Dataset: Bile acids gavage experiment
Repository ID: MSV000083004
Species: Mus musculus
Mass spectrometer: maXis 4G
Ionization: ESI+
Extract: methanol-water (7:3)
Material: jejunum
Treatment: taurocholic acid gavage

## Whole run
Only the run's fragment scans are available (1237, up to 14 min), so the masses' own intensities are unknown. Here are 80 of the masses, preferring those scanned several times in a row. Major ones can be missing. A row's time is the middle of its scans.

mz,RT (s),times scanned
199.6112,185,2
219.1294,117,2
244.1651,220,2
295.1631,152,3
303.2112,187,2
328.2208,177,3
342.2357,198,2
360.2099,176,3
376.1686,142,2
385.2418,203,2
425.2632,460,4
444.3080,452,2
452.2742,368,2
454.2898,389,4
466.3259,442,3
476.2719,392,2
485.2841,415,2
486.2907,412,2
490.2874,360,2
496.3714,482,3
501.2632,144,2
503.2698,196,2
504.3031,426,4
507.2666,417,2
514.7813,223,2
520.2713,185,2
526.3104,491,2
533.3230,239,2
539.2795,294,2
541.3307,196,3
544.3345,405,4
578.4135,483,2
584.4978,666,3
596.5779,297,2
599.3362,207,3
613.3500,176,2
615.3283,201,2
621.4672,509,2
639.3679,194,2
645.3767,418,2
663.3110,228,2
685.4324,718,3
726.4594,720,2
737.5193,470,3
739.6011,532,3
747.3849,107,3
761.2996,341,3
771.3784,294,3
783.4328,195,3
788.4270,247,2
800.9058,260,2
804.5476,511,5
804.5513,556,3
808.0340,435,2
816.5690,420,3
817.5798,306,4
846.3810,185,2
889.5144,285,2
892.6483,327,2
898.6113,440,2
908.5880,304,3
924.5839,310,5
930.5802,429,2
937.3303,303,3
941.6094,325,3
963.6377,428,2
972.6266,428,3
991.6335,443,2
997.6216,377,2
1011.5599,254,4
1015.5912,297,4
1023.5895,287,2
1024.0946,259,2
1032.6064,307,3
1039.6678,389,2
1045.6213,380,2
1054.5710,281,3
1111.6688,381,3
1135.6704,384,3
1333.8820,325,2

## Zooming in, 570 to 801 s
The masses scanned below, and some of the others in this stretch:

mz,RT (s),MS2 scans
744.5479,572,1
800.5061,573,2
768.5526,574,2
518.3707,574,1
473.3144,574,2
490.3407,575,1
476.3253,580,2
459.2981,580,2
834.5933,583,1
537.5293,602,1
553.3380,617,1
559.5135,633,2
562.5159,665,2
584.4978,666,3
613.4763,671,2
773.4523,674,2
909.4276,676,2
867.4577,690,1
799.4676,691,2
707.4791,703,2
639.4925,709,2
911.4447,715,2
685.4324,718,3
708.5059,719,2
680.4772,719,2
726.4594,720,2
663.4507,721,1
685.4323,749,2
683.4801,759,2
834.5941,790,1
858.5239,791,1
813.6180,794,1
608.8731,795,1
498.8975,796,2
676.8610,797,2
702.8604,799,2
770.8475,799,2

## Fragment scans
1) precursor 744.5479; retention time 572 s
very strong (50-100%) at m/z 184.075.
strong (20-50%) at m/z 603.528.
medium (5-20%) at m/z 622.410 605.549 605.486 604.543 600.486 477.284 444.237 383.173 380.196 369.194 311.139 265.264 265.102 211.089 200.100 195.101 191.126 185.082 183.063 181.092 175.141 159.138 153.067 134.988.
Best ion formula, uncertain: C41H79NO8P+. Confidence 0.84. Likely class: Glycerophospholipids.
Assigned peaks:
m/z 153.067 C5H14O3P+
m/z 159.138 C9H19O2+
m/z 184.075 C12H10NO+
m/z 195.101 C11H15O3+
m/z 604.543 C35H75NO4P+
m/z 605.549 C39H73O4+

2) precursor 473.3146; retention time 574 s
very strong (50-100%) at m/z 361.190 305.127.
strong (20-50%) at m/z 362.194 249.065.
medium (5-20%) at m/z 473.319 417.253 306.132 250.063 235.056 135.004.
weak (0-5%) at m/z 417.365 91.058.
Best ion formula, uncertain: C29H46O3P+. This ion alone may not settle the call.

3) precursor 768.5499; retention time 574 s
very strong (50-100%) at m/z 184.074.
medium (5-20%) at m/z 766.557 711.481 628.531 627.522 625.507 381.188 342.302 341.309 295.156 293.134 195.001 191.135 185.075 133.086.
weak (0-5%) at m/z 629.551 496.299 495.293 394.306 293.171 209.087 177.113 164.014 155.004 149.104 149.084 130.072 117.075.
Best ion formula, uncertain: C43H79NO8P+.
Assigned peaks:
m/z 184.074 C5H15NO4P+
m/z 295.156 C16H23O5+
m/z 628.531 C40H70NO4+
m/z 629.551 C41H73O4+

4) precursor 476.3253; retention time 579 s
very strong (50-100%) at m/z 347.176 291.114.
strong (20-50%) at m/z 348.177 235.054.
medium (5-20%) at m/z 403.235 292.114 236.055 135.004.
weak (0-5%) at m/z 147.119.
Composition C30H42N3O2+; not identified further. This scan alone may not settle the call. Confidence 0.92.
Assigned peaks:
m/z 291.114 C18H15N2O2+
m/z 347.176 C22H23N2O2+
Possible structures for C30H38N2O2 [M+NH4]+ (probability):
0.12 Elacestrant, CCNCCc1ccc(CN(CC)c2cc(OC)ccc2C2CCc3cc(O)ccc3C2)cc1
0.88 not listed

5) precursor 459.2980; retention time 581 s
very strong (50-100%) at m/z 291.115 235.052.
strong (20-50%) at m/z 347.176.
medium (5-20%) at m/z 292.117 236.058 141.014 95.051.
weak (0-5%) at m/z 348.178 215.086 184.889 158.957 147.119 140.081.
Ion C28H44O3P+, likely [M+H]+ of C28H43O3P; structure open. Confidence 0.90. Likely class: Benzene and substituted derivatives.
Assigned peaks:
m/z 235.052 C12H12O3P+
m/z 291.115 C16H20O3P+
m/z 347.176 C20H28O3P+
Possible structures for C28H43O3P [M+H]+ (probability):
0.49 bis(2,4-ditert-butylphenyl) hydrogen phosphite, CC(C)(C)c1ccc(OP(O)Oc2ccc(C(C)(C)C)cc2C(C)(C)C)c(C(C)(C)C)c1
0.03 bis(3,5-ditert-butylphenyl) hydrogen phosphite, CC(C)(C)c1cc(OP(O)Oc2cc(C(C)(C)C)cc(C(C)(C)C)c2)cc(C(C)(C)C)c1
0.03 bis(3,4-ditert-butylphenyl) hydrogen phosphite, CC(C)(C)c1ccc(OP(O)Oc2ccc(C(C)(C)C)c(C(C)(C)C)c2)cc1C(C)(C)C
0.45 not listed

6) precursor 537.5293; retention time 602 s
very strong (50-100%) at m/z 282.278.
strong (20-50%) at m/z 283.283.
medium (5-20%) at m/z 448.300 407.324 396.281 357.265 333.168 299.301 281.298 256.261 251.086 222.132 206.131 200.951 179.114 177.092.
Composition C34H69N2O2+; not identified further. This scan alone may not settle the call.

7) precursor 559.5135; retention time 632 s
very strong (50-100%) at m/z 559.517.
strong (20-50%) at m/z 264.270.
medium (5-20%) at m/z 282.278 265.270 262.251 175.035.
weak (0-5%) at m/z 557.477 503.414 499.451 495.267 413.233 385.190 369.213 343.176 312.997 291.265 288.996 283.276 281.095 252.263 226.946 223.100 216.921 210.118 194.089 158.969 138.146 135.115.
Best ion formula, uncertain: C34H68N2NaO2+. This ion alone may not settle the call.

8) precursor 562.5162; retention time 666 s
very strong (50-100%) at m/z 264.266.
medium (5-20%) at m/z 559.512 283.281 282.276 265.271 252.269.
Best ion formula, uncertain: C36H68NO3+. The call may need more than this one scan.

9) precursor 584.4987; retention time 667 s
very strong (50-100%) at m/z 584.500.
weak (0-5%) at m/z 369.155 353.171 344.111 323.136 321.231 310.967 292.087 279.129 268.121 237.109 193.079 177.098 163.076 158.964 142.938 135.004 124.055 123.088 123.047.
Composition C36H67NNaO3+; not identified further. This ion alone may not settle the call.

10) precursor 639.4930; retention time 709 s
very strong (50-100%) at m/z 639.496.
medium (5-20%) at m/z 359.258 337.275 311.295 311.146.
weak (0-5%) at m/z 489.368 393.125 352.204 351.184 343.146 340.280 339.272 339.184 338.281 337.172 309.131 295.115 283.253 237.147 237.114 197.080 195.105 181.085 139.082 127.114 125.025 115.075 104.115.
Best ion formula, uncertain: C41H67O5+. This scan alone may not settle the call.

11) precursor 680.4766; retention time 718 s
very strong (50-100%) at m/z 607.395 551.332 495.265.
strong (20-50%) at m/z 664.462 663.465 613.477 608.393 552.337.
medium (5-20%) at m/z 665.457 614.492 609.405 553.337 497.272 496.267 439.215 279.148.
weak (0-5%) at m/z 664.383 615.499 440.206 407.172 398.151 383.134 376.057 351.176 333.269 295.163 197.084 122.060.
Best ion formula, uncertain: C42H67NO4P+.

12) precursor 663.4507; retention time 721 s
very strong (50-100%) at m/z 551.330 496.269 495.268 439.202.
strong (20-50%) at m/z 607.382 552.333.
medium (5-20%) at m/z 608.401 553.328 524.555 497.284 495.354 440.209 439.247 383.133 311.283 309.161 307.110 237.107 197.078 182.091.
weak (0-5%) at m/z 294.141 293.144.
Likely Tris(2,4-di-tert-butylphenyl)phosphate, CC(C)(C)c1ccc(OP(=O)(Oc2ccc(C(C)(C)C)cc2C(C)(C)C)Oc2ccc(C(C)(C)C)cc2C(C)(C)C)c(C(C)(C)C)c1 (C42H63O4P, [M+H]+). Confidence 0.82. Likely class: Organic phosphoric acids and derivatives.
Assigned peaks:
m/z 307.110 C16H20O4P+
m/z 309.161 C17H26O3P+
m/z 439.202 C26H32O4P+
m/z 495.268 C30H40O4P+
m/z 497.284 C30H42O4P+
m/z 551.330 C34H48O4P+
m/z 608.401 C38H57O4P+•
Possible structures for C42H63O4P [M+H]+ (probability):
0.82 Tris(2,4-di-tert-butylphenyl)phosphate, CC(C)(C)c1ccc(OP(=O)(Oc2ccc(C(C)(C)C)cc2C(C)(C)C)Oc2ccc(C(C)(C)C)cc2C(C)(C)C)c(C(C)(C)C)c1
0.18 not listed

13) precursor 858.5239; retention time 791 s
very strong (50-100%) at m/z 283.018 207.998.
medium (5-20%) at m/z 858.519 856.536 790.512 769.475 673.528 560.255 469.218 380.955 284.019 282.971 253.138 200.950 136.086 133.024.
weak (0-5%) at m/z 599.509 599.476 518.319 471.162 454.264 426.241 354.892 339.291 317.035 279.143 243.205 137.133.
Tentatively the lipid PS 40:6 (C46H78NO10P, [M+Na]+). This scan alone may not settle the call. Confidence 0.68.
Assigned peaks:
m/z 137.133 C10H17+
m/z 207.998 C3H8NNaO6P+
m/z 279.143 C12H23O7+
m/z 339.291 C21H39O3+
m/z 858.519 C46H78NNaO10P+ precursor

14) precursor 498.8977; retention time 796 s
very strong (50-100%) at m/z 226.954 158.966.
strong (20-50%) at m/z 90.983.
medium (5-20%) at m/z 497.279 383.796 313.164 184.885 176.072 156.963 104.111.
Reads as salt cluster ion. Confidence 0.65.

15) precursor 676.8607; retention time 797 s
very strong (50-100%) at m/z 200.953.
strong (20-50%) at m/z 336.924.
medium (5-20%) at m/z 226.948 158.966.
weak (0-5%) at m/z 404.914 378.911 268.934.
Reads as inorganic or metal-containing ion. Confidence 0.80.

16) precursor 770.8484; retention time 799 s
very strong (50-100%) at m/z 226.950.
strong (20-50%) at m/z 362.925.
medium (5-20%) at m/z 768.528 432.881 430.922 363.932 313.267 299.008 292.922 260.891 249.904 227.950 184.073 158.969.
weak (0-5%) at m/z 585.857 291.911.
Reads as salt cluster ion. This scan alone may not settle the call. Confidence 0.88.

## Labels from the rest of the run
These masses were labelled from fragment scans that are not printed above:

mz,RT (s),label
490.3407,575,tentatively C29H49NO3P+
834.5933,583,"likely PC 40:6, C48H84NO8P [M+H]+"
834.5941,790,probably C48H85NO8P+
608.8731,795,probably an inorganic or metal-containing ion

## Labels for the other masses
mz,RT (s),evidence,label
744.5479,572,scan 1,tentatively C41H79NO8P+
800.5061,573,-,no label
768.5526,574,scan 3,tentatively C43H79NO8P+
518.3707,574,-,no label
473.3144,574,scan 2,tentatively C29H46O3P+
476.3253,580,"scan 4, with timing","probably C30H42N3O2+, though it may just be [M+NH4]+ of the molecule that gives 459.2981 (C28H43O3P)"
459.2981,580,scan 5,probably C28H43O3P [M+H]+
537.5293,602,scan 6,probably C34H69N2O2+
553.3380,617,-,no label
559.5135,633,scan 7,tentatively C34H68N2NaO2+
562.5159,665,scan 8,tentatively C36H68NO3+
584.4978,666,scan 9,probably C36H67NNaO3+
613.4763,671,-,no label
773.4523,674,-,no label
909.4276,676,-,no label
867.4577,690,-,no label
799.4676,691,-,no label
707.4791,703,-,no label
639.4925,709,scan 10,tentatively C41H67O5+
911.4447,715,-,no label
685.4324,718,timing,"probably [M+Na]+ of the molecule that gives 663.4507 (likely Tris(2,4-di-tert-butylphenyl)phosphate), usually a lab contaminant"
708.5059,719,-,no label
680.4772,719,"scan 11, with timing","probably [M+NH4]+ of the molecule that gives 663.4507 (likely Tris(2,4-di-tert-butylphenyl)phosphate), usually a lab contaminant"
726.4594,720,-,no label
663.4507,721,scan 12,"likely Tris(2,4-di-tert-butylphenyl)phosphate, C42H63O4P [M+H]+, usually a lab contaminant"
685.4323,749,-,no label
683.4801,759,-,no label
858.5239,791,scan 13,"tentatively PS 40:6, C46H78NO10P [M+Na]+"
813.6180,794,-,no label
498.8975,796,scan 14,probably a salt cluster ion
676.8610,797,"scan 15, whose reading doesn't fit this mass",no label
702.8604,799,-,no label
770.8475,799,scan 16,probably a salt cluster ion

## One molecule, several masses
- At 721 s, 3 masses probably come from one molecule, likely Tris(2,4-di-tert-butylphenyl)phosphate (C42H63O4P), usually a lab contaminant: 663.4507 [M+H]+, 685.4324 [M+Na]+ and 680.4772 [M+NH4]+.